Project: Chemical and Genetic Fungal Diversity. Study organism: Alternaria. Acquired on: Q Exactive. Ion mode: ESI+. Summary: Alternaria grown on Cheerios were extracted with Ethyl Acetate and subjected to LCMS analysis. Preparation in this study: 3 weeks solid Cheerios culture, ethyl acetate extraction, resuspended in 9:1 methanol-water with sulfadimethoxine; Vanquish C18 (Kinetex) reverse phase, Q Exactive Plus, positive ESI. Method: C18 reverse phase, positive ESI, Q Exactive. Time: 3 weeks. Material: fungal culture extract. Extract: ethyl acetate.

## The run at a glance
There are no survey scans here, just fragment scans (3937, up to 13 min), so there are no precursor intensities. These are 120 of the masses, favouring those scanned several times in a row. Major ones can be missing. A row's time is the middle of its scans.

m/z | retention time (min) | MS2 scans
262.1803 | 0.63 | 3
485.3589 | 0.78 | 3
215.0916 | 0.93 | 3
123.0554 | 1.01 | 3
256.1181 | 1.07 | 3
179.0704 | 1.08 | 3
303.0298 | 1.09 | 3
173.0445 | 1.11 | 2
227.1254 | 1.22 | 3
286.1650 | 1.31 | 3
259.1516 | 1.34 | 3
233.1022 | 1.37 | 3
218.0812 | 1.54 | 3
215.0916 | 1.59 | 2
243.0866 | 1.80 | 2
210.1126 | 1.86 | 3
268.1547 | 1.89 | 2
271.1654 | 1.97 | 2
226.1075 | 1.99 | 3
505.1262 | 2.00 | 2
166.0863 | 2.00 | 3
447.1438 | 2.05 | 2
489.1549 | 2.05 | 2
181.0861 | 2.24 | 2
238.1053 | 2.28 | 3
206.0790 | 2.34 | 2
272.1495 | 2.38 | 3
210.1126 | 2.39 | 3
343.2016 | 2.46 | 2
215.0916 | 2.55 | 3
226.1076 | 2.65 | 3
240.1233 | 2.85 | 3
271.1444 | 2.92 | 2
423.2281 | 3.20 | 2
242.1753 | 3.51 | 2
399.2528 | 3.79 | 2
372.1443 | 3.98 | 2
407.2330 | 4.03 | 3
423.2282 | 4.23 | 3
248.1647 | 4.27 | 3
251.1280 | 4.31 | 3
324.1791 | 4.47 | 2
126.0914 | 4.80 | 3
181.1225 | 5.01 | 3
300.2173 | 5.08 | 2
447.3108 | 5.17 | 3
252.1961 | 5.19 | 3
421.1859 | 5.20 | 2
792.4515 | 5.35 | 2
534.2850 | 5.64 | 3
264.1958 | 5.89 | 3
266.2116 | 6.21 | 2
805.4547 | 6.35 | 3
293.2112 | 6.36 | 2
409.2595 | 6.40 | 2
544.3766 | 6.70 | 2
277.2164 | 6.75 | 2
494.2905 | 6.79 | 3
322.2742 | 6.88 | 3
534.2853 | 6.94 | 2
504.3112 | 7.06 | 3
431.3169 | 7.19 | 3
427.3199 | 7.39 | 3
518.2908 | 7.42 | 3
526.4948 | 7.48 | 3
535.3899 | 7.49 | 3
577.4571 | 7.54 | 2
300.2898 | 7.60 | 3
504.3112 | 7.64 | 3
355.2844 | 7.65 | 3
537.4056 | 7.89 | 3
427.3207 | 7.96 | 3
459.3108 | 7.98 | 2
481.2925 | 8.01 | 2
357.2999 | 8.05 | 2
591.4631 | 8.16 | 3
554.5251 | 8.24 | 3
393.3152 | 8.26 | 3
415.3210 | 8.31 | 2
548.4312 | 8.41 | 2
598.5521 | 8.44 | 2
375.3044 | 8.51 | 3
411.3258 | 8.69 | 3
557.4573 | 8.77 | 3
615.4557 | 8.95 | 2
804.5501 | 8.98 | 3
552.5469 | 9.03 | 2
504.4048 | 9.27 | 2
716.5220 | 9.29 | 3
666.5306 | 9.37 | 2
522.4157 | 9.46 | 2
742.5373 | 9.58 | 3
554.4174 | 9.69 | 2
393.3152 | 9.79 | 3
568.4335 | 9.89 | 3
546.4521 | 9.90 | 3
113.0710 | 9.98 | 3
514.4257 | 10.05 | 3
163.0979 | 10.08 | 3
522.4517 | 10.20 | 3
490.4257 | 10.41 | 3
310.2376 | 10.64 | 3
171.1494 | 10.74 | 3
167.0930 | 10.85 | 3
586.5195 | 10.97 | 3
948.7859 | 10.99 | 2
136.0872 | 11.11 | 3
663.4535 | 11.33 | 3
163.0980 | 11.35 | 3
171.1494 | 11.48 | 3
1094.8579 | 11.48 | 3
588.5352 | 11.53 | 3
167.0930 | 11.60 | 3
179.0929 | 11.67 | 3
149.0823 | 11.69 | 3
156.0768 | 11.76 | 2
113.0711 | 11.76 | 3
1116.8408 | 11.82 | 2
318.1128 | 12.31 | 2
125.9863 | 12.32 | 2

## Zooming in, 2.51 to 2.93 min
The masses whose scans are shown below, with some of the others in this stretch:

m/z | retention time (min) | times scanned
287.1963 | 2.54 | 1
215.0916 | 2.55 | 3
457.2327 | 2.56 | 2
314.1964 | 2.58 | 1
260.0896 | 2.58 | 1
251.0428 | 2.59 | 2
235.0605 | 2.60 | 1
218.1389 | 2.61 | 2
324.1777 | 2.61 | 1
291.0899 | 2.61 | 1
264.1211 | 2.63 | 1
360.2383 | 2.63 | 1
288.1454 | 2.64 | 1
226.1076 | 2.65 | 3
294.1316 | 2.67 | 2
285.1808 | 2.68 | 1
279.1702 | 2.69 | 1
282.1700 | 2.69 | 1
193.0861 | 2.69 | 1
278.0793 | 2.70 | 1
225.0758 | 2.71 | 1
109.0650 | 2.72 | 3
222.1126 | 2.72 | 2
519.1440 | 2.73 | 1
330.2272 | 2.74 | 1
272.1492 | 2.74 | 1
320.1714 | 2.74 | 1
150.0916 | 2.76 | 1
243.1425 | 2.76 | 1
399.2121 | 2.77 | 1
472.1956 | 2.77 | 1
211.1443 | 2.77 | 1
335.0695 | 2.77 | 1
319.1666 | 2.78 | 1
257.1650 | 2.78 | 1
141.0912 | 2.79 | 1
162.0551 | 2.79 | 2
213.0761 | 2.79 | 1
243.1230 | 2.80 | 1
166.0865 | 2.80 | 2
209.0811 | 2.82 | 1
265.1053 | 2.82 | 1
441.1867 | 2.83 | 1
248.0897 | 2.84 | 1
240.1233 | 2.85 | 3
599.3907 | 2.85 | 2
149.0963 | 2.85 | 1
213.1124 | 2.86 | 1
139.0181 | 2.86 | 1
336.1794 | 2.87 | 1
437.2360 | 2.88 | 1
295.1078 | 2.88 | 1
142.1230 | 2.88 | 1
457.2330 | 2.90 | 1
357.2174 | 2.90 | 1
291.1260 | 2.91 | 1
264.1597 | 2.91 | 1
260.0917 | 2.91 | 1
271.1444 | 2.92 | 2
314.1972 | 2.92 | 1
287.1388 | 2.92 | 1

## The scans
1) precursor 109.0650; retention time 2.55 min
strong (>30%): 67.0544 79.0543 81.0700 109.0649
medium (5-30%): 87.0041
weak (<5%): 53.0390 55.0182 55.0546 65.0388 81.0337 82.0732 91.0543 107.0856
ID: Ion formula C7H9O+; adduct and structure open. (p = 1.00).
Fragment ions: 109.0649: precursor; 91.0543: C7H7+ (loss of H2O); 81.0700: C6H9+ (loss of CO); 79.0543: C6H7+ (loss of CH2O); 67.0544: C5H7+ (loss of C2H2O); 53.0390: C4H5+ (loss of C3H4O)

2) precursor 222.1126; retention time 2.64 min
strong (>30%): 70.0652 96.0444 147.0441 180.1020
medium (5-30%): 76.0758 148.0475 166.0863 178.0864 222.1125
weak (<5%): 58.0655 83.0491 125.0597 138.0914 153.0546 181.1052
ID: Ion formula C12H16NO3+; adduct and structure open. (p = 0.99).
Fragment ions: 222.1125: precursor; 180.1020: C10H14NO2+ (loss of C2H2O); 178.0864: C10H12NO2+ (loss of C2H4O); 166.0863: C9H12NO2+ (loss of C3H4O); 153.0546: C8H9O3+ (loss of C4H7N); 147.0441: C9H7O2+ (loss of C3H9NO); 96.0444: C5H6NO+; 76.0758: C3H10NO+; 70.0652: C4H8N+

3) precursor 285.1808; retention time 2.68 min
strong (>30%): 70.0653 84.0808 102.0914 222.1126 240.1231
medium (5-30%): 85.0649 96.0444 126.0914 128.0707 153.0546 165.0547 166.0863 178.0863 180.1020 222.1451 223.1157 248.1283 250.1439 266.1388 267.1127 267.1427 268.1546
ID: Likely formula C14H21NO4 ([M+NH4]+, ion C14H25N2O4+). (p = 0.99).
Fragment ions: 268.1546: C14H22NO4+ (loss of NH3); 250.1439: C14H20NO3+ (loss of H2O + NH3); 240.1231: C12H18NO4+ (loss of C2H7N); 222.1126: C12H16NO3+; 180.1020: C10H14NO2+; 166.0863: C9H12NO2+; 153.0546: C8H9O3+; 128.0707: C6H10NO2+; 126.0914: C7H12NO+; 102.0914: C5H12NO+; 96.0444: C5H6NO+; 85.0649: C5H9O+; 84.0808: C5H10N+; 70.0653: C4H8N+

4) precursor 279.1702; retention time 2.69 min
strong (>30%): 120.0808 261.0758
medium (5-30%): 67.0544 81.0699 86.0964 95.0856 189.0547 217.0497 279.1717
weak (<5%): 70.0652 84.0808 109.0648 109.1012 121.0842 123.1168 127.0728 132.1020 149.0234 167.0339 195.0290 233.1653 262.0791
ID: Likely formula C15H22N2O3 ([M+H]+, ion C15H23N2O3+). (p = 0.97). Class: Carboxylic acids and derivatives.
Fragment ions: 279.1717: precursor; 233.1653: C14H21N2O+ (loss of CH2O2); 132.1020: C6H14NO2+; 120.0808: C8H10N+; 109.1012: C8H13+; 95.0856: C7H11+; 86.0964: C5H12N+; 81.0699: C6H9+; 70.0652: C4H8N+; 67.0544: C5H7+

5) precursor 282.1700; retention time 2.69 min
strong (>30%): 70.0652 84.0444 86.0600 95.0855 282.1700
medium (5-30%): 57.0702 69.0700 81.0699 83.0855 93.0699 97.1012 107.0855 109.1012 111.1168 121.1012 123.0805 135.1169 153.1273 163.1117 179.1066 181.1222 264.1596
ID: Ion formula C15H24NO4+; adduct and structure open. (p = 0.99).
Fragment ions: 282.1700: precursor; 264.1596: C15H22NO3+ (loss of H2O); 181.1222: C11H17O2+; 179.1066: C11H15O2+; 163.1117: C11H15O+; 153.1273: C10H17O+; 135.1169: C10H15+; 123.0805: C8H11O+; 121.1012: C9H13+; 111.1168: C8H15+; 109.1012: C8H13+; 107.0855: C8H11+; 97.1012: C7H13+; 95.0855: C7H11+; 93.0699: C7H9+; 86.0600: C4H8NO+; 84.0444: C4H6NO+; 83.0855: C6H11+; 81.0699: C6H9+; 70.0652: C4H8N+; 69.0700: C5H9+; 57.0702: C4H9+

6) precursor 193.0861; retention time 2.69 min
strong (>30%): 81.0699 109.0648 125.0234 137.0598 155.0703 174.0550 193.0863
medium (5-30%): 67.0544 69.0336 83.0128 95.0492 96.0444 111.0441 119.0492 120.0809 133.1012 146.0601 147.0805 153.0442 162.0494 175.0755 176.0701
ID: The ion is best explained as C11H13O3+.
Fragment ions: 193.0863: precursor; 175.0755: C11H11O2+ (loss of H2O); 155.0703: C8H11O3+ (loss of C3H2); 147.0805: C10H11O+ (loss of CH2O2); 137.0598: C8H9O2+ (loss of C3H4O); 125.0234: C6H5O3+ (loss of C5H8); 119.0492: C8H7O+ (loss of C3H6O2); 111.0441: C6H7O2+ (loss of C5H6O); 109.0648: C7H9O+ (loss of C4H4O2); 95.0492: C6H7O+ (loss of C5H6O2); 83.0128: C4H3O2+; 81.0699: C6H9+; 69.0336: C4H5O+; 67.0544: C5H7+

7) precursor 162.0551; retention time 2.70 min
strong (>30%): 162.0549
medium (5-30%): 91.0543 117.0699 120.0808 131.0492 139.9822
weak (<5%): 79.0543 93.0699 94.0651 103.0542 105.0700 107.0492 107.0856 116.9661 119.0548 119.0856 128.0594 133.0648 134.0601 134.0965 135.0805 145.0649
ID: Ion formula probably C9H8NO2+.

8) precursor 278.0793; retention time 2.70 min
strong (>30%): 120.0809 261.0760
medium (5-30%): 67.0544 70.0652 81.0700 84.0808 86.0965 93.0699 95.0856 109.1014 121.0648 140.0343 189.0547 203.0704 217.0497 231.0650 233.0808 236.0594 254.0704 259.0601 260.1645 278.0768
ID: Ion formula probably C12H17KNO4+. Another ion of the same compound would help confirm this. (p = 0.79).
Fragment ions: 278.0768: precursor; 261.0760: C12H16KNO3+•; 259.0601: C12H14KNO3+•; 233.0808: C11H16KNO2+•; 231.0650: C11H14KNO2+•; 217.0497: C10H12KNO2+•; 203.0704: C12H11O3+; 189.0547: C11H9O3+; 140.0343: C6H6NO3+; 121.0648: C8H9O+; 120.0809: C8H10N+; 109.1014: C8H13+; 95.0856: C7H11+; 93.0699: C7H9+; 86.0965: C5H12N+; 84.0808: C5H10N+; 81.0700: C6H9+; 70.0652: C4H8N+; 67.0544: C5H7+

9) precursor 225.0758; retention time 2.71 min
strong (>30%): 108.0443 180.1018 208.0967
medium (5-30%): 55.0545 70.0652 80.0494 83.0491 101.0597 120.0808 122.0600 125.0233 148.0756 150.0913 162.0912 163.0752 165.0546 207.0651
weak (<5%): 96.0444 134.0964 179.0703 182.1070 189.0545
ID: Ion formula C11H13O5+; adduct and structure open. A better scan would help confirm this. Some main peaks are unassigned, so the spectrum may be mixed.

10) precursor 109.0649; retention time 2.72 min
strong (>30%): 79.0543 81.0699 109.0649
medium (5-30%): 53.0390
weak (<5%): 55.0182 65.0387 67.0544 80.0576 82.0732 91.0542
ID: Ion formula C7H9O+; adduct and structure open. (p = 1.00).
Fragment ions: 109.0649: precursor; 91.0542: C7H7+ (loss of H2O); 81.0699: C6H9+ (loss of CO); 79.0543: C6H7+ (loss of CH2O); 67.0544: C5H7+ (loss of C2H2O); 55.0182: C3H3O+ (loss of C4H6); 53.0390: C4H5+ (loss of C3H4O)

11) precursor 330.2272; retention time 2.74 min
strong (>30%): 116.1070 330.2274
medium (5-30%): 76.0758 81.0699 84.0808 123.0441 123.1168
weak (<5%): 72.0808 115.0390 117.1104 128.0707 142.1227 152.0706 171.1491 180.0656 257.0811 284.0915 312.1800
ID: Likely formula C17H31NO5 ([M+H]+, ion C17H32NO5+). (p = 0.94). Class: Fatty Acyls.
Ranked candidates for C17H31NO5 [M+H]+: COCCN1C(C)(C)CC(OC(=O)CCCC(=O)O)CC1(C)C (in silico) 9%; COCCN1C(C)(C)CC(OC(=O)CCC(=O)OC)CC1(C)C (in silico) 6%; not listed 85%
Fragment ions: 330.2274: precursor; 142.1227: C8H16NO+; 123.1168: C9H15+; 123.0441: C7H7O2+; 116.1070: C6H14NO+; 115.0390: C5H7O3+; 84.0808: C5H10N+; 81.0699: C6H9+; 76.0758: C3H10NO+

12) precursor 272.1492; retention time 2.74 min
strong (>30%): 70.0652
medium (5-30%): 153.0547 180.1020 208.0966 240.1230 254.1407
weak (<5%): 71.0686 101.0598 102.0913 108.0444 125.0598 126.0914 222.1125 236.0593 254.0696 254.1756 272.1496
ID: Likely formula C13H21NO5 ([M+H]+, ion C13H22NO5+). (p = 0.92).
Fragment ions: 272.1496: precursor; 240.1230: C12H18NO4+ (loss of CH4O); 208.0966: C11H14NO3+; 180.1020: C10H14NO2+ (loss of C3H8O3); 153.0547: C8H9O3+; 70.0652: C4H8N+

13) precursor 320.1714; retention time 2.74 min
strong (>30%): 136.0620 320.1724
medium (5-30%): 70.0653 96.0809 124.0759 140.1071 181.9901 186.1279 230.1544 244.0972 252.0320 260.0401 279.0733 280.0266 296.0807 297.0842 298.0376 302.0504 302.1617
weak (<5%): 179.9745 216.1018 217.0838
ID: Ion formula probably C15H22N5O3+. A better scan would help confirm this. (p = 0.70).
Fragment ions: 320.1724: precursor; 302.1617: C15H20N5O2+ (loss of H2O); 186.1279: C13H16N+; 140.1071: C8H14NO+; 136.0620: C5H6N5+; 124.0759: C7H10NO+; 96.0809: C6H10N+; 70.0653: C4H8N+

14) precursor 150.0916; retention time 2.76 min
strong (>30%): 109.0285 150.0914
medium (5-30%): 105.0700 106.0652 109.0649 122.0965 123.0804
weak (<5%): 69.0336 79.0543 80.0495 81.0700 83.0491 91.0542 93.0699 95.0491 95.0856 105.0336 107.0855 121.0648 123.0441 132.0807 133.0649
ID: Ion formula C9H12NO+; adduct and structure open. (p = 0.99).
Fragment ions: 150.0914: precursor; 133.0649: C9H9O+ (loss of NH3); 132.0807: C9H10N+ (loss of H2O); 123.0804: C8H11O+ (loss of HCN); 122.0965: C8H12N+ (loss of CO); 121.0648: C8H9O+ (loss of CH3N); 109.0649: C7H9O+ (loss of C2H3N); 107.0855: C8H11+ (loss of HNCO); 106.0652: C7H8N+ (loss of C2H4O); 105.0700: C8H9+ (loss of CH3NO); 105.0336: C7H5O+ (loss of C2H7N); 95.0856: C7H11+ (loss of C2HNO); 95.0491: C6H7O+ (loss of C3H5N); 93.0699: C7H9+ (loss of C2H3NO); 91.0542: C7H7+ (loss of C2H5NO); 83.0491: C5H7O+ (loss of C4H5N); 81.0700: C6H9+ (loss of C3H3NO); 80.0495: C5H6N+ (loss of C4H6O); 79.0543: C6H7+ (loss of C3H5NO); 69.0336: C4H5O+ (loss of C5H7N)

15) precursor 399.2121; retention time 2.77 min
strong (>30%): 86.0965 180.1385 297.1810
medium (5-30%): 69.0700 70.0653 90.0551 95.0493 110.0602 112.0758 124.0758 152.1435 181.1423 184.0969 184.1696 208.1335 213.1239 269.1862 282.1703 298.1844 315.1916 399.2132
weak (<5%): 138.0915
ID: By mass alone: 152.1435 C10H18N+, 124.0758 C7H10NO+, 112.0758 C6H10NO+, 110.0602 C6H8NO+, 95.0493 C6H7O+, 90.0551 C3H8NO2+, 86.0965 C5H12N+, 70.0653 C4H8N+, 69.0700 C5H9+. Tentative formulas, best first: C19H31N2O7+ 0.32. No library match.

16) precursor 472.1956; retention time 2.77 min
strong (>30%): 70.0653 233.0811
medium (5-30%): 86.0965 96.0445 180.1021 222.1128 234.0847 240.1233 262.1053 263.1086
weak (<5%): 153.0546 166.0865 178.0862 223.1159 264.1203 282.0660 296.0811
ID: By mass alone: 96.0445 C5H6NO+, 86.0965 C5H12N+, 70.0653 C4H8N+. No confident formula. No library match.

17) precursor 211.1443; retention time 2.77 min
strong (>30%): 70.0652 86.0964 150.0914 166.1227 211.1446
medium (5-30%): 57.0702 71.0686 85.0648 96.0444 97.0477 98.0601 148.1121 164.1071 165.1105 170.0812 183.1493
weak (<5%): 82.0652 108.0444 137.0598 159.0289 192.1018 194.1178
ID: Ion formula C11H19N2O2+; adduct and structure open. (p = 1.00).
Fragment ions: 211.1446: precursor; 194.1178: C11H16NO2+ (loss of NH3); 183.1493: C10H19N2O+ (loss of CO); 166.1227: C10H16NO+ (loss of CH3NO); 164.1071: C10H14NO+ (loss of CH5NO); 150.0914: C9H12NO+ (loss of C2H7NO); 148.1121: C10H14N+ (loss of CH5NO2); 137.0598: C8H9O2+ (loss of C3H10N2); 108.0444: C6H6NO+; 98.0601: C5H8NO+; 96.0444: C5H6NO+; 86.0964: C5H12N+; 85.0648: C5H9O+; 82.0652: C5H8N+; 70.0652: C4H8N+; 57.0702: C4H9+

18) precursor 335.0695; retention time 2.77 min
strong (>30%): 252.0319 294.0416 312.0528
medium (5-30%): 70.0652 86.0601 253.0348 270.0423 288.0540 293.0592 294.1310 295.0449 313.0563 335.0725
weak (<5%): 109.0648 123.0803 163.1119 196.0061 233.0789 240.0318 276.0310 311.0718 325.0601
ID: Reads as iron adduct ion (FeC14H19N2O4+). (p = 0.53)

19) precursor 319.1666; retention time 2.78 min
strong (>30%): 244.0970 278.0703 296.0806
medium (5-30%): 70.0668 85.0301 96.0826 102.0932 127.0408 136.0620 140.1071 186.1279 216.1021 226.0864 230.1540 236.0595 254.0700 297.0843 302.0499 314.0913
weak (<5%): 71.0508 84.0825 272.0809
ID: By mass alone: 140.1071 C8H14NO+, 136.0620 C5H6N5+. No confident formula. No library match.

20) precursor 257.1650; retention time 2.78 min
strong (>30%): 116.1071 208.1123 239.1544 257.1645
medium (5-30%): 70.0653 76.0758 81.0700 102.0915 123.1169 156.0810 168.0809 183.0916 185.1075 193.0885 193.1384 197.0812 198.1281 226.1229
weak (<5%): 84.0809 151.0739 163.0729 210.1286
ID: Likely formula C16H20N2O ([M+H]+, ion C16H21N2O+). (p = 0.99).
Ranked candidates for C16H20N2O [M+H]+: Chanoclavine-I, CNC1Cc2c[nH]c3cccc(c23)C1C=C(C)CO 17%; Fumigaclavine B, CC1CN(C)C2Cc3c[nH]c4cccc(c34)C2C1O 6%; Paliclavine, C=C(C)C(O)C1c2cccc3[nH]cc(c23)CC1NC 4%; not listed 73%
Fragment ions: 257.1645: precursor; 239.1544: C16H19N2+ (loss of H2O); 226.1229: C15H16NO+ (loss of CH5N); 210.1286: C15H16N+ (loss of CH5NO); 208.1123: C15H14N+; 198.1281: C14H16N+ (loss of C2H5NO); 193.0885: C14H11N+•; 185.1075: C12H13N2+ (loss of C4H8O); 183.0916: C12H11N2+ (loss of C4H10O); 168.0809: C12H10N+ (loss of C4H11NO); 156.0810: C11H10N+; 123.1169: C9H15+; 116.1071: C6H14NO+; 102.0915: C5H12NO+; 84.0809: C5H10N+; 81.0700: C6H9+; 76.0758: C3H10NO+; 70.0653: C4H8N+

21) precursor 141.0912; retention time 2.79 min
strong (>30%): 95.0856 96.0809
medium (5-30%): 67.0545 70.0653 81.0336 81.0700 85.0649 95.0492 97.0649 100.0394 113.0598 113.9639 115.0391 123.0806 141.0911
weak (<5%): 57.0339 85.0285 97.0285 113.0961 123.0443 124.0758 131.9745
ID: Precursor loses H2O to 123.0806, CH2O2 to 95.0856, C2H6O to 95.0492, C2H4O2 to 81.0700. By mass alone: 123.0806 C8H11O+, 113.0598 C6H9O2+, 97.0649 C6H9O+, 96.0809 C6H10N+, 95.0856 C7H11+, 95.0492 C6H7O+, 85.0649 C5H9O+, 81.0700 C6H9+, 81.0336 C5H5O+, 70.0653 C4H8N+, 67.0545 C5H7+. No confident formula. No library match.

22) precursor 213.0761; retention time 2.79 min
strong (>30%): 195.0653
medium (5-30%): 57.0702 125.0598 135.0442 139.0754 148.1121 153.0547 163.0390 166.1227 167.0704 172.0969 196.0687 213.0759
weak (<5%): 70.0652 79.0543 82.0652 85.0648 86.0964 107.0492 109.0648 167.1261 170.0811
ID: Likely formula C10H12O5 ([M+H]+, ion C10H13O5+). (p = 0.97).
Fragment ions: 213.0759: precursor; 195.0653: C10H11O4+ (loss of H2O); 167.0704: C9H11O3+ (loss of CH2O2); 163.0390: C9H7O3+; 153.0547: C8H9O3+ (loss of C2H4O2); 139.0754: C8H11O2+ (loss of C2H2O3); 135.0442: C8H7O2+ (loss of C2H6O3); 125.0598: C7H9O2+ (loss of C3H4O3); 85.0648: C5H9O+; 57.0702: C4H9+

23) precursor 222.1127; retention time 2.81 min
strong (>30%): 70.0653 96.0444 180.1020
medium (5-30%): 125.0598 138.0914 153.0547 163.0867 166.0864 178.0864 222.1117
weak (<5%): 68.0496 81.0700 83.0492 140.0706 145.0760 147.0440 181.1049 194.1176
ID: Ion formula C12H16NO3+; adduct and structure open. (p = 0.99).
Fragment ions: 222.1117: precursor; 180.1020: C10H14NO2+ (loss of C2H2O); 178.0864: C10H12NO2+ (loss of C2H4O); 166.0864: C9H12NO2+ (loss of C3H4O); 153.0547: C8H9O3+ (loss of C4H7N); 138.0914: C8H12NO+ (loss of C4H4O2); 125.0598: C7H9O2+ (loss of C5H7NO); 96.0444: C5H6NO+; 83.0492: C5H7O+; 70.0653: C4H8N+

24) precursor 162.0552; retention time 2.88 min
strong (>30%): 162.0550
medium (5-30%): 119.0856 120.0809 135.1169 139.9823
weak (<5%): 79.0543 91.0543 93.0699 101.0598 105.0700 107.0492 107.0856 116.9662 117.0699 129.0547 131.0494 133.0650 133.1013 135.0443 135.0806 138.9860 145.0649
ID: Ion formula probably C9H8NO2+. A better scan would help confirm this.

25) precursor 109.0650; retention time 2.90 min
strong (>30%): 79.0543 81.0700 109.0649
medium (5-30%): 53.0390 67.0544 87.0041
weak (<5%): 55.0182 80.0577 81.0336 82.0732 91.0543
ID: Ion formula C7H9O+; adduct and structure open. (p = 1.00).
Fragment ions: 109.0649: precursor; 91.0543: C7H7+ (loss of H2O); 81.0700: C6H9+ (loss of CO); 79.0543: C6H7+ (loss of CH2O); 67.0544: C5H7+ (loss of C2H2O); 55.0182: C3H3O+ (loss of C4H6); 53.0390: C4H5+ (loss of C3H4O)

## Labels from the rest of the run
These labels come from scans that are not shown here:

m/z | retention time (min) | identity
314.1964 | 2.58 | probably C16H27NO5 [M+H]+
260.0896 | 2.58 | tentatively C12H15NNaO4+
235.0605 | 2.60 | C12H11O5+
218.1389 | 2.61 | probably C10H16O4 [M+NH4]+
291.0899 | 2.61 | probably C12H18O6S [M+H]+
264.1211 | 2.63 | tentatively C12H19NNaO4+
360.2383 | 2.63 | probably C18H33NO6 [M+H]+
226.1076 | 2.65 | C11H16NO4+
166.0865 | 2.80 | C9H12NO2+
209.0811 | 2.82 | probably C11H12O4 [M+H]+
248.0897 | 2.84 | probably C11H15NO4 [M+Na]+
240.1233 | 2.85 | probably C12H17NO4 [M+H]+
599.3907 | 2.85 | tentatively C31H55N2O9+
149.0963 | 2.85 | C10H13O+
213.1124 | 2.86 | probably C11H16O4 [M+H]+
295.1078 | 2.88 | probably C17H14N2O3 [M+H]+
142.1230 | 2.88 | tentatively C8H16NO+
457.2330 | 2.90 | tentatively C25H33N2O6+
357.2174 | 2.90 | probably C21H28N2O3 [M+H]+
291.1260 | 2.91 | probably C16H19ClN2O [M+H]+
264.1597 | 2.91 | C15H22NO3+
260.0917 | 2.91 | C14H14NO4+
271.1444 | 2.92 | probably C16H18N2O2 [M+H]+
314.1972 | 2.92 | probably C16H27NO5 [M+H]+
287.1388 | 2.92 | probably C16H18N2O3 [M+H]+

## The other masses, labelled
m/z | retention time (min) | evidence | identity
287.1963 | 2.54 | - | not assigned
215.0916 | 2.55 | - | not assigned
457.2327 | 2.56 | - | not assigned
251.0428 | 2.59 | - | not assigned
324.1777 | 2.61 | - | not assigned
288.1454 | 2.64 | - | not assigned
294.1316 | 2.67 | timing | probably [M+Na]+ of the molecule that gives 272.1492 (C13H21NO5)
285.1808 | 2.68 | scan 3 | probably C14H21NO4 [M+NH4]+
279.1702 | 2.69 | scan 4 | probably C15H22N2O3 [M+H]+
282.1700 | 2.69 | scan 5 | C15H24NO4+
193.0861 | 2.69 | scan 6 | C11H13O3+
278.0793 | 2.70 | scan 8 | tentatively C12H17KNO4+
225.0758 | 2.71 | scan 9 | probably C11H13O5+ (the spectrum may be mixed)
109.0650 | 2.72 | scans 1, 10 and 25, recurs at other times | C7H9O+ (perhaps background, or a peak's tail)
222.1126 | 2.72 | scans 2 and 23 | C12H16NO3+
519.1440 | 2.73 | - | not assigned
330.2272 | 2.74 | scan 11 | probably C17H31NO5 [M+H]+
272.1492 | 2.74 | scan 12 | probably C13H21NO5 [M+H]+
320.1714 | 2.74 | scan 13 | tentatively C15H22N5O3+
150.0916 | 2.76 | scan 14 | C9H12NO+
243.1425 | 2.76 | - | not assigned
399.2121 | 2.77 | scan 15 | not assigned
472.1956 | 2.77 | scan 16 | not assigned
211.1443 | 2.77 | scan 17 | C11H19N2O2+
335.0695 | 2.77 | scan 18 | probably an iron adduct ion
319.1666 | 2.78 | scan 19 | not assigned
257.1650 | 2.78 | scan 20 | probably C16H20N2O [M+H]+
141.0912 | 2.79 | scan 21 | not assigned
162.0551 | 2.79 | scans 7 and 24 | tentatively C9H8NO2+
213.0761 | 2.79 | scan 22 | probably C10H12O5 [M+H]+
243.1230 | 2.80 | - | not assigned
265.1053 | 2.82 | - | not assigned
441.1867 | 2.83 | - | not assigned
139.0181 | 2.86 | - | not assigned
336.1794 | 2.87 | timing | probably [M+Na]+ of the molecule that gives 314.1972 (C16H27NO5)
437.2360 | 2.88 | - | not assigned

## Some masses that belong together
- At 2.74 min, 2 masses probably come from one molecule, C13H21NO5: 272.1492 [M+H]+ and 294.1316 [M+Na]+.
- At 2.92 min, 2 masses probably come from one molecule, C16H27NO5: 314.1972 [M+H]+ and 336.1794 [M+Na]+.